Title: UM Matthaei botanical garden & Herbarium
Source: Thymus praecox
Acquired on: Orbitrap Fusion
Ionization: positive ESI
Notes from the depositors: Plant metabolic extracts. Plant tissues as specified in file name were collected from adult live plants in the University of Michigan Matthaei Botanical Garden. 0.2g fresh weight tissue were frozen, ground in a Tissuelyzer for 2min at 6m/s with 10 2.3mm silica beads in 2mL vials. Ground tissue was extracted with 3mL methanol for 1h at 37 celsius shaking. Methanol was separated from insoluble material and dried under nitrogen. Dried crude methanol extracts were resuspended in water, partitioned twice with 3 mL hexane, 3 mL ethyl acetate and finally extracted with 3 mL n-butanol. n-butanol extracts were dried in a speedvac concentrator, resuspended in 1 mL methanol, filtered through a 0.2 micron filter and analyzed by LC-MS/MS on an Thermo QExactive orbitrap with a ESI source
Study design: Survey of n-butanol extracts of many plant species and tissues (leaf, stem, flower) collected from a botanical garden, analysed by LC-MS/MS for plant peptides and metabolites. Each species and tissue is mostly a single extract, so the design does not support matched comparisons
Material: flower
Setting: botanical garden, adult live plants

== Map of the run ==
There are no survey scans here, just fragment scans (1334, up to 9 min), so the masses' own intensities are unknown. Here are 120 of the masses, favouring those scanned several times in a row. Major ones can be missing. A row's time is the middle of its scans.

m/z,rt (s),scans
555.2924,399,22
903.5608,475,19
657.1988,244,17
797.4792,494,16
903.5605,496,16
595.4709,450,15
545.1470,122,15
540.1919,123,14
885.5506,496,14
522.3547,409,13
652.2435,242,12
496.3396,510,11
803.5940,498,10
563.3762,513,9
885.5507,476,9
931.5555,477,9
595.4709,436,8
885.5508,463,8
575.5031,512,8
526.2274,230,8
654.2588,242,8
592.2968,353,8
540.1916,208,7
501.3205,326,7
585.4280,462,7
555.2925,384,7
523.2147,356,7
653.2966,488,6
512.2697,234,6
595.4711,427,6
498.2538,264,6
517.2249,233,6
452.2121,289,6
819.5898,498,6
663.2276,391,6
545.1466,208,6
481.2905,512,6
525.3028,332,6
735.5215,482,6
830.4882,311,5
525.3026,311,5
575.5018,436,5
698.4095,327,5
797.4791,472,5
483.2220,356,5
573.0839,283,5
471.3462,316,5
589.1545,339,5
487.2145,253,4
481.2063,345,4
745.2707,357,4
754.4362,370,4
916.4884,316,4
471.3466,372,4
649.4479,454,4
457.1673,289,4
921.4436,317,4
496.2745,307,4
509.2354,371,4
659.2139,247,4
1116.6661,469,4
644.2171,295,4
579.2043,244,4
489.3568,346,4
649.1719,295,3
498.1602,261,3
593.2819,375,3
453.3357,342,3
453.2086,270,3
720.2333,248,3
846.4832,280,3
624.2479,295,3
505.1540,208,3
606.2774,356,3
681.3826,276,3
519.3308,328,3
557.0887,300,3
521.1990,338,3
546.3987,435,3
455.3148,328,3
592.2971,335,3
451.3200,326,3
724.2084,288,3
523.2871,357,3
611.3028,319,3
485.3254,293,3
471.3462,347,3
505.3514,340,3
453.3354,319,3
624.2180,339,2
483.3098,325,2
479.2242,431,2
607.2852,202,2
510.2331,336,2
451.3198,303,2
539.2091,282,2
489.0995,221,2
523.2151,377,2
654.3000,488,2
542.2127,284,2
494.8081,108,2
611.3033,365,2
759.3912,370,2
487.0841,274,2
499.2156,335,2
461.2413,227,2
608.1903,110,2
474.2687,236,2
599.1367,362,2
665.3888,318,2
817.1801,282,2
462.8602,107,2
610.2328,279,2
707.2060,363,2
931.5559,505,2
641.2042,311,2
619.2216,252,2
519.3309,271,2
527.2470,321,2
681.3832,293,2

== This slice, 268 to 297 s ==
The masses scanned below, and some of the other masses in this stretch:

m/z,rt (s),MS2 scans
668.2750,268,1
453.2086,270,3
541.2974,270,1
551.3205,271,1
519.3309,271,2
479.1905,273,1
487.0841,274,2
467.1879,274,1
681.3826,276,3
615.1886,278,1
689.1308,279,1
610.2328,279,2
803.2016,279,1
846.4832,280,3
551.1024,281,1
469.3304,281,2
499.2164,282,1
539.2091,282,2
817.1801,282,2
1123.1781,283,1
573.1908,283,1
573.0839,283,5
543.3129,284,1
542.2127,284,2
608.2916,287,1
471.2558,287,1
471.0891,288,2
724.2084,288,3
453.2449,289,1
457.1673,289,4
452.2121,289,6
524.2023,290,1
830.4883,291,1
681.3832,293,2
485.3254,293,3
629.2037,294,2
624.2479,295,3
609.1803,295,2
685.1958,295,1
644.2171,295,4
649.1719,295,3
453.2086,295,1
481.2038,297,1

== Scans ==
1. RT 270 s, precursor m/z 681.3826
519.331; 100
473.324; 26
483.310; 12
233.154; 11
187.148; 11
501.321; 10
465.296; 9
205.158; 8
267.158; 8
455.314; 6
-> Tentatively CC1(C)CCC2(C(=O)OC3OC(CO)C(O)C(O)C3O)CCC3(C)C(=CC(=O)C4C5(C)CC(O)C(O)C(C)(CO)C5CCC43C)C2C1O or a related isomer (C36H56O12, [M+H]+).
Peak assignments:
519.331 = C30H47O7+
501.321 = C30H45O6+
483.310 = C30H43O5+
473.324 = C29H45O5+
455.314 = C29H43O4+
267.158 = C15H23O4+
233.154 = C15H21O2+
205.158 = C14H21O+
187.148 = C14H19+
Structure candidates for C36H56O12 [M+H]+, most likely first:
CC1(C)CCC2(C(=O)OC3OC(CO)C(O)C(O)C3O)CCC3(C)C(=CC(=O)C4C5(C)CC(O)C(O)C(C)(CO)C5CCC43C)C2C1O 0.28
Suavissimoside R1, CC1CCC2(C(=O)OC3OC(CO)C(O)C(O)C3O)CCC3(C)C(=CCC4C5(C)CC(O)C(O)C(C)(C(=O)O)C5CCC43C)C2C1(C)O 0.04
none of these 0.68

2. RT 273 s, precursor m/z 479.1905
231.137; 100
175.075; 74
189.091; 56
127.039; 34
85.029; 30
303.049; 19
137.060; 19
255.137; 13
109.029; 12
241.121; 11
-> Composition C24H31O10+; not identified further.
Peak assignments:
303.049 = C15H11O7+
255.137 = C17H19O2+
241.121 = C16H17O2+
231.137 = C15H19O2+
189.091 = C12H13O2+
175.075 = C11H11O2+
137.060 = C8H9O2+
127.039 = C6H7O3+
109.029 = C6H5O2+
85.029 = C4H5O2+

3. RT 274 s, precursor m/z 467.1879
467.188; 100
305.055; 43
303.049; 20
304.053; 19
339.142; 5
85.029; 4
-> Ion formula probably C21H32NaO10+. This scan alone may not settle the call.

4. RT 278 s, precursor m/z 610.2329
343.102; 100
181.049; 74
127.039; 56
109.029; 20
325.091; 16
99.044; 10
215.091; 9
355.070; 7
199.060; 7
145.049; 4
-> Ion C25H40NO16+, likely [M+NH4]+ of C25H36O16; structure open.
Peak assignments:
343.102 = C15H19O9+
325.091 = C15H17O8+
215.091 = C10H15O5+
199.060 = C9H11O5+
181.049 = C9H9O4+
145.049 = C6H9O4+
127.039 = C6H7O3+
109.029 = C6H5O2+
99.044 = C5H7O2+

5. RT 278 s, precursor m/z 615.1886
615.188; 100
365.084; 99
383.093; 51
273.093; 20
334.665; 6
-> Comes out with scan 4, and the two masses fit one molecule, C25H36O16, as [M+NH4]+ there and [M+Na]+ here. So this ion is probably C25H36NaO16+.
Peak assignments:
615.188 = C25H36NaO16+ (precursor)
383.093 = C15H20NaO10+
365.084 = C15H18NaO9+
273.093 = C10H18NaO7+

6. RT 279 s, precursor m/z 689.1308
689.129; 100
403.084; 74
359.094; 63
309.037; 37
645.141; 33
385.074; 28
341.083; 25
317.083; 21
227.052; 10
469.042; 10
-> Ion C29H30NaO18+, likely [M+Na]+ of C29H30O18; structure open. Likely class: Flavonoids.
Peak assignments:
689.129 = C29H30NaO18+ (precursor)
645.141 = C28H30NaO16+
469.042 = C13H18NaO17+
403.084 = C14H20NaO12+
385.074 = C14H18NaO11+
359.094 = C13H20NaO10+
341.083 = C13H18NaO9+
317.083 = C11H18NaO9+
309.037 = C15H10NaO6+
227.052 = C8H12NaO6+

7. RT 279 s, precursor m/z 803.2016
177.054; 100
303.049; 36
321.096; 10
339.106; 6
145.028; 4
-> Composition C37H39O20+; not identified further. Likely class: Flavonoids.
Peak assignments:
339.106 = C16H19O8+
321.096 = C16H17O7+
303.049 = C15H11O7+
177.054 = C10H9O3+
145.028 = C9H5O2+

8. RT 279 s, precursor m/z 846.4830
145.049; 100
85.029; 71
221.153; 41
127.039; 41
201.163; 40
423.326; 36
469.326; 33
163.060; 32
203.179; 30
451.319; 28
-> Composition C42H72NO16+; not identified further. Likely class: Prenol lipids.
Peak assignments:
451.319 = C30H43O3+
423.326 = C29H43O2+
221.153 = C14H21O2+
203.179 = C15H23+
201.163 = C15H21+
163.060 = C6H11O5+
145.049 = C6H9O4+
127.039 = C6H7O3+
85.029 = C4H5O2+

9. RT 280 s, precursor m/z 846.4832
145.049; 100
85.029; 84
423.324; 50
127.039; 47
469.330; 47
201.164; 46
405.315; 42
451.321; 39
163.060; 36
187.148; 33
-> Ion C42H72NO16+, likely [M+NH4]+ of C42H68O16; structure open.
Peak assignments:
469.330 = C30H45O4+
451.321 = C30H43O3+
423.324 = C29H43O2+
405.315 = C29H41O+
201.164 = C15H21+
187.148 = C14H19+
163.060 = C6H11O5+
145.049 = C6H9O4+
127.039 = C6H7O3+
85.029 = C4H5O2+

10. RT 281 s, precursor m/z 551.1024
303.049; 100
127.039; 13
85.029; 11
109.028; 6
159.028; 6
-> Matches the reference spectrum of Quercetin 3-O-malonylglucoside. Formula C24H22O15, ion [M+H]+, structure O=C(O)CC(=O)OCC1OC(Oc2c(-c3ccc(O)c(O)c3)oc3cc(O)cc(O)c3c2=O)C(O)C(O)C1O. No standard was run, so an isomer is possible.
Peak assignments:
303.049 = C15H11O7+
159.028 = C6H7O5+
127.039 = C6H7O3+
109.028 = C6H5O2+
85.029 = C4H5O2+

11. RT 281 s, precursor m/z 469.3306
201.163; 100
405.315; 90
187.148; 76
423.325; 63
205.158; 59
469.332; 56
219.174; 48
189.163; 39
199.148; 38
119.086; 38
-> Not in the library, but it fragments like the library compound (C=C(C)C1CCC2(C(=O)O)CCC3(C)C(CCC4C5(C)CCC(=O)C(C)(C)C5C(O)CC43C)C12) offset by -2.0157 = -H2. (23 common, 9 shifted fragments) Likely C30H44O4, observed as [M+H]+. The link is tentative.
Peak assignments:
469.332 = C30H45O4+ (precursor)
405.315 = C29H41O+
219.174 = C15H23O+
205.158 = C14H21O+
201.163 = C15H21+
199.148 = C15H19+
189.163 = C14H21+
187.148 = C14H19+
119.086 = C9H11+

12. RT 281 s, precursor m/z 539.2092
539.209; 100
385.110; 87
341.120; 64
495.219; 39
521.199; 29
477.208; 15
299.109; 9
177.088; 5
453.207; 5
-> Ion C24H36NaO12+, likely [M+Na]+ of C24H36O12; structure open.
Peak assignments:
539.209 = C24H36NaO12+ (precursor)
521.199 = C24H34NaO11+
495.219 = C23H36NaO10+
477.208 = C23H34NaO9+
453.207 = C21H34NaO9+
385.110 = C15H22NaO10+
341.120 = C14H22NaO8+
299.109 = C12H20NaO7+
177.088 = C9H14NaO2+

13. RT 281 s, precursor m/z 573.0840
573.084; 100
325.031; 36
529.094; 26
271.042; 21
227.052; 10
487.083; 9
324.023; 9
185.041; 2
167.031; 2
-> Elutes with scan 10, and the two masses fit one molecule, C24H22O15, as [M+H]+ there and [M+Na]+ here. Level 3: C24H22O15 | [M+Na]+ | Quercetin 3-O-malonylglucoside or isomer | O=C(O)CC(=O)OCC1OC(Oc2c(-c3ccc(O)c(O)c3)oc3cc(O)cc(O)c3c2=O)C(O)C(O)C1O.
Peak assignments:
573.084 = C24H22NaO15+ (precursor)
529.094 = C23H22NaO13+
487.083 = C21H20NaO12+
325.031 = C15H10NaO7+
324.023 = C15H9NaO7+•
271.042 = C9H12NaO8+
227.052 = C8H12NaO6+
185.041 = C6H10NaO5+
167.031 = C6H8NaO4+

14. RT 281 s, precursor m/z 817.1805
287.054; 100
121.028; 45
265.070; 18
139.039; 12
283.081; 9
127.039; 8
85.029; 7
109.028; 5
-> Ion formula probably C37H37O21+. Likely class: Flavonoids.
Peak assignments:
287.054 = C15H11O6+
283.081 = C13H15O7+
265.070 = C13H13O6+
139.039 = C7H7O3+
127.039 = C6H7O3+
121.028 = C7H5O2+
109.028 = C6H5O2+
85.029 = C4H5O2+

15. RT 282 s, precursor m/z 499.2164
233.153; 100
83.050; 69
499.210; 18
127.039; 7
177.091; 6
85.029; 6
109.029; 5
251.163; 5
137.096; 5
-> Composition C24H35O11+; not identified further.
Peak assignments:
251.163 = C15H23O3+
233.153 = C15H21O2+
177.091 = C11H13O2+
137.096 = C9H13O+
127.039 = C6H7O3+
109.029 = C6H5O2+
85.029 = C4H5O2+
83.050 = C5H7O+

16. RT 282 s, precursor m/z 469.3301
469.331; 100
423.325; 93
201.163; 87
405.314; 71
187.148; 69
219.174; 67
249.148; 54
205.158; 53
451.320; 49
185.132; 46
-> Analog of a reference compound (C=C(C)C1CCC2(C(=O)O)CCC3(C)C(CCC4C5(C)CCC(=O)C(C)(C)C5C(O)CC43C)C12); mass difference -2.0157, -H2. (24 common, 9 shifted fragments) So [M+H]+ of C30H44O4. The link is tentative.
Peak assignments:
469.331 = C30H45O4+ (precursor)
451.320 = C30H43O3+
405.314 = C29H41O+
219.174 = C15H23O+
205.158 = C14H21O+
201.163 = C15H21+
187.148 = C14H19+
185.132 = C14H17+

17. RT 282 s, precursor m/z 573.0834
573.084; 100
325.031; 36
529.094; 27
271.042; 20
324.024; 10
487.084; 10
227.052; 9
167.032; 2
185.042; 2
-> Elutes with scan 10, and together they fit one molecule, C24H22O15, as [M+H]+ there and [M+Na]+ here. C24H22O15, [M+Na]+: Quercetin 3-O-malonylglucoside or an isomer (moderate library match). O=C(O)CC(=O)OCC1OC(Oc2c(-c3ccc(O)c(O)c3)oc3cc(O)cc(O)c3c2=O)C(O)C(O)C1O.
Peak assignments:
573.084 = C24H22NaO15+ (precursor)
529.094 = C23H22NaO13+
487.084 = C21H20NaO12+
325.031 = C15H10NaO7+
324.024 = C15H9NaO7+•
271.042 = C9H12NaO8+
227.052 = C8H12NaO6+
185.042 = C6H10NaO5+
167.032 = C6H8NaO4+

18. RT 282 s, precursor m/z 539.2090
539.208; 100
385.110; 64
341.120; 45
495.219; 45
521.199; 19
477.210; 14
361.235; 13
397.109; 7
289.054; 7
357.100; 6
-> Ion C24H36NaO12+, likely [M+Na]+ of C24H36O12; structure open.
Peak assignments:
539.208 = C24H36NaO12+ (precursor)
521.199 = C24H34NaO11+
495.219 = C23H36NaO10+
477.210 = C23H34NaO9+
397.109 = C16H22NaO10+
385.110 = C15H22NaO10+
361.235 = C20H34NaO4+
357.100 = C10H22NaO12+
341.120 = C14H22NaO8+

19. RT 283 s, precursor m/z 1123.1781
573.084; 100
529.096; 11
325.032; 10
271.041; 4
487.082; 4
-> Comes out with scan 10, and the two masses fit one molecule, C24H22O15, as [M+H]+ there and [2M+Na]+ here. The ion is then C48H44NaO30+.

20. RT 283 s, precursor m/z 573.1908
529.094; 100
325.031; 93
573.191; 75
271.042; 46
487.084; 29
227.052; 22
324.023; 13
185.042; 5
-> Ion formula probably C27H34NaO12+. This scan alone may not settle the call.
Peak assignments:
573.191 = C27H34NaO12+ (precursor)
487.084 = C21H20NaO12+
325.031 = C15H10NaO7+
324.023 = C15H9NaO7+•
271.042 = C9H12NaO8+
227.052 = C8H12NaO6+
185.042 = C6H10NaO5+

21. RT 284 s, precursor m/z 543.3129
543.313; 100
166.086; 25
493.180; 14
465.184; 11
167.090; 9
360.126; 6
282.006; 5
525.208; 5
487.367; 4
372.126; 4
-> Ion formula probably C26H48NaO10+. This scan alone may not settle the call.

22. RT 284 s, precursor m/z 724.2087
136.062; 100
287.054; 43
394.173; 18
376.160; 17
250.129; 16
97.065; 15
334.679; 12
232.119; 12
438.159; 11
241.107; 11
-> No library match. No formula scored well. By mass alone: 97.065 C6H9O+.

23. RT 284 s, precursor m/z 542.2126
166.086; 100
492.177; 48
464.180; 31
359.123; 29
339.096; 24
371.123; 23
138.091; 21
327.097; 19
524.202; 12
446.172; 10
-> Ion C27H32N3O9+, likely [M+H]+ of C27H31N3O9; structure open.
Peak assignments:
524.202 = C27H30N3O8+
492.177 = C26H26N3O7+
464.180 = C25H26N3O6+
446.172 = C25H24N3O5+
371.123 = C19H19N2O6+
359.123 = C18H19N2O6+
339.096 = C18H15N2O5+
327.097 = C17H15N2O5+
166.086 = C9H12NO2+
138.091 = C8H12NO+

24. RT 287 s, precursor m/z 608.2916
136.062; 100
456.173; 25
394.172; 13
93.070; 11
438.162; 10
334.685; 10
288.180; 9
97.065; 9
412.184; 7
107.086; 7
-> Composition C27H46NO14+; not identified further. This scan alone may not settle the call.

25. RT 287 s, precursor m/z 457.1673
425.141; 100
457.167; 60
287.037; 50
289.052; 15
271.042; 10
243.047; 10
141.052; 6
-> Ion C19H30NaO11+, likely [M+Na]+ of C19H30O11; structure open.
Peak assignments:
457.167 = C19H30NaO11+ (precursor)
425.141 = C18H26NaO10+
289.052 = C9H14NaO9+
287.037 = C9H12NaO9+
271.042 = C9H12NaO8+
243.047 = C8H12NaO7+
141.052 = C5H10NaO3+

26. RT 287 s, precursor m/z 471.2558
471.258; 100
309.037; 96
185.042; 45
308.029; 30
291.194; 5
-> Ion formula probably C22H40NaO9+. This ion alone may not settle the call.

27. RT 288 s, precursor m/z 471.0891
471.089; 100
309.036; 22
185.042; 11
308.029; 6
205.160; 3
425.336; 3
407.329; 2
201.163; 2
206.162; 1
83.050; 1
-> Ion C21H20NaO11+, likely [M+Na]+ of C21H20O11; structure open.
Peak assignments:
471.089 = C21H20NaO11+ (precursor)
309.036 = C15H10NaO6+
308.029 = C15H9NaO6+•
185.042 = C6H10NaO5+
83.050 = C5H7O+
Structure candidates for C21H20O11 [M+Na]+, most likely first:
Kaempferol-3-O-glucoside, O=c1c(OC2OC(CO)C(O)C(O)C2O)c(-c2ccc(O)cc2)oc2cc(O)cc(O)c12 0.35
none of these 0.65

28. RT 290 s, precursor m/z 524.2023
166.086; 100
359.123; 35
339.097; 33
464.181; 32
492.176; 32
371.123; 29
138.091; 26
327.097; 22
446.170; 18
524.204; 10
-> Ion C27H30N3O8+, likely [M+H]+ of C27H29N3O8; structure open.
Peak assignments:
524.204 = C27H30N3O8+ (precursor)
492.176 = C26H26N3O7+
464.181 = C25H26N3O6+
446.170 = C25H24N3O5+
371.123 = C19H19N2O6+
359.123 = C18H19N2O6+
339.097 = C18H15N2O5+
327.097 = C17H15N2O5+
166.086 = C9H12NO2+
138.091 = C8H12NO+

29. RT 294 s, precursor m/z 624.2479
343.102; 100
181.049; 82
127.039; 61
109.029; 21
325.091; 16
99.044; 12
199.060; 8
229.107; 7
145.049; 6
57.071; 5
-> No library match. Formula candidates: C26H42NO16+, score 0.49. By mass alone: 127.039 C6H7O3+, 109.029 C6H5O2+, 99.044 C5H7O2+, 57.071 C4H9+.

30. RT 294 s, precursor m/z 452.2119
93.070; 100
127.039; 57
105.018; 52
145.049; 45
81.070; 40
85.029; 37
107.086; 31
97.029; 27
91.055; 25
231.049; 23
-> Appears at about the same time as scan 25, and together they fit one molecule, C19H30O11, as [M+Na]+ there and [M+NH4]+ here. So this ion is probably C19H34NO11+.
Peak assignments:
231.049 = C9H11O7+
145.049 = C6H9O4+
127.039 = C6H7O3+
107.086 = C8H11+
105.018 = C3H5O4+
97.029 = C5H5O2+
93.070 = C7H9+
91.055 = C7H7+
85.029 = C4H5O2+
81.070 = C6H9+

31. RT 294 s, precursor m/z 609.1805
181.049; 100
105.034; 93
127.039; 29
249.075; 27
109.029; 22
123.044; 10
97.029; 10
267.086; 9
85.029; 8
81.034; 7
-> Composition C28H33O15+; not identified further.
Peak assignments:
267.086 = C13H15O6+
249.075 = C13H13O5+
181.049 = C9H9O4+
127.039 = C6H7O3+
123.044 = C7H7O2+
109.029 = C6H5O2+
105.034 = C7H5O+
97.029 = C5H5O2+
85.029 = C4H5O2+
81.034 = C5H5O+

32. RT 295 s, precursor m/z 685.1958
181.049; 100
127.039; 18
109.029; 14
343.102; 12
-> Ion formula probably C30H37O18+.
Peak assignments:
343.102 = C15H19O9+
181.049 = C9H9O4+
127.039 = C6H7O3+
109.029 = C6H5O2+
Structure candidates, most likely first:
COc1cc2cc(OC)c1OC1OC(COC2=O)C(O)C(O)C1O as [2M+H]+ 0.09
COc1cc2cc(OC)c1OC1OC(COC(=O)c3cc(OC)c(c(OC)c3)OC3OC(COC2=O)C(O)C(O)C3O)C(O)C(O)C1O as [M+H]+ 0.07
COc1cc(C(=O)OCC2OC(OC3OC(COC(=O)c4cc(OC)c(O)c(OC)c4)C(O)C(O)C3O)C(O)C(O)C2O)cc(OC)c1O as [M+H-H2O]+ (in silico) 0.05
none of these 0.79

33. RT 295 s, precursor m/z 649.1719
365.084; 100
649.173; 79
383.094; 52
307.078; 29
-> Ion C28H34NaO16+, likely [M+Na]+ of C28H34O16; structure open. This ion alone may not settle the call.
Peak assignments:
649.173 = C28H34NaO16+ (precursor)
383.094 = C15H20NaO10+
365.084 = C15H18NaO9+
307.078 = C13H16NaO7+

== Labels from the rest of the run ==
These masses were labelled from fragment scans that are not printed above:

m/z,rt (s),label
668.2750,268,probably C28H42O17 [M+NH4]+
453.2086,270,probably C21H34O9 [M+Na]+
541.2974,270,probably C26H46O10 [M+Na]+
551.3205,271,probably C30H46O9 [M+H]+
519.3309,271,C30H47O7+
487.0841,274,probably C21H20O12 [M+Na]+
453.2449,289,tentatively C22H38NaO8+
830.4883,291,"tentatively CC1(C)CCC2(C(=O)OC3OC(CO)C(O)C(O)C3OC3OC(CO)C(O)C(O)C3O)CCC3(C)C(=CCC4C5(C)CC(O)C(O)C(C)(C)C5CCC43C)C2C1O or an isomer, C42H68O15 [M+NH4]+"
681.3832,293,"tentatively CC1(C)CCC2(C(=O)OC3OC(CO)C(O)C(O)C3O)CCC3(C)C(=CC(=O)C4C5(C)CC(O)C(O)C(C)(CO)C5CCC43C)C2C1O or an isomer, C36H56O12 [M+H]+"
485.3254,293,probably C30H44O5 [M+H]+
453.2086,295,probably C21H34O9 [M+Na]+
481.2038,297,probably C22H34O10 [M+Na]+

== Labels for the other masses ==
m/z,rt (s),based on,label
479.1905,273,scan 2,C24H31O10+
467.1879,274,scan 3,tentatively C21H32NaO10+
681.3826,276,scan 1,"tentatively CC1(C)CCC2(C(=O)OC3OC(CO)C(O)C(O)C3O)CCC3(C)C(=CC(=O)C4C5(C)CC(O)C(O)C(C)(CO)C5CCC43C)C2C1O or an isomer, C36H56O12 [M+H]+"
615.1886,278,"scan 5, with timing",probably [M+Na]+ of the molecule that gives 610.2328 (C25H36O16)
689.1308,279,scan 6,probably C29H30O18 [M+Na]+
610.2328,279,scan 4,probably C25H36O16 [M+NH4]+
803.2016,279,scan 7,C37H39O20+
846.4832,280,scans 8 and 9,probably C42H68O16 [M+NH4]+
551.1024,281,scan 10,"putatively Quercetin 3-O-malonylglucoside or an isomer, C24H22O15 [M+H]+"
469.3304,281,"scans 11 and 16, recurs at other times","probably C30H44O4 [M+H]+ (perhaps background, or a peak's tail)"
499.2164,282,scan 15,C24H35O11+
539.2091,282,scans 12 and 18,probably C24H36O12 [M+Na]+
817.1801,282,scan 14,tentatively C37H37O21+
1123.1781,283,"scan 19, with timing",probably [2M+Na]+ of the molecule that gives 551.1024 (putatively Quercetin 3-O-malonylglucoside or an isomer)
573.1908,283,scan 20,tentatively C27H34NaO12+
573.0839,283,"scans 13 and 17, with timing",probably [M+Na]+ of the molecule that gives 551.1024 (putatively Quercetin 3-O-malonylglucoside or an isomer)
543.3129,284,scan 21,tentatively C26H48NaO10+
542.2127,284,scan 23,probably C27H31N3O9 [M+H]+
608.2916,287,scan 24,probably C27H46NO14+
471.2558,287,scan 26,tentatively C22H40NaO9+
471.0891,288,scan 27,probably C21H20O11 [M+Na]+
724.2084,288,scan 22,unknown
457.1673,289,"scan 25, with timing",probably [M+Na]+ of the molecule that gives 452.2121 (C19H30O11)
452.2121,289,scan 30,probably C19H30O11 [M+NH4]+
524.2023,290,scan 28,probably C27H29N3O8 [M+H]+
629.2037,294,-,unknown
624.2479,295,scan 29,unknown
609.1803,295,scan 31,C28H33O15+
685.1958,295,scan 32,tentatively C30H37O18+
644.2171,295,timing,probably [M+NH4]+ of the molecule that gives 649.1719 (C28H34O16)
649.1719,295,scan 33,probably C28H34O16 [M+Na]+

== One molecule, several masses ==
- At 279 s, 2 masses probably come from one molecule, C25H36O16: 610.2328 [M+NH4]+ and 615.1886 [M+Na]+.
- At 281 s, 3 masses probably come from one molecule, putatively Quercetin 3-O-malonylglucoside or an isomer (C24H22O15): 551.1024 [M+H]+, 573.0839 [M+Na]+ and 1123.1781 [2M+Na]+.
- At 289 s, 2 masses probably come from one molecule, C19H30O11: 452.2121 [M+NH4]+ and 457.1673 [M+Na]+.
- At 295 s, 2 masses probably come from one molecule, C28H34O16: 649.1719 [M+Na]+ and 644.2171 [M+NH4]+.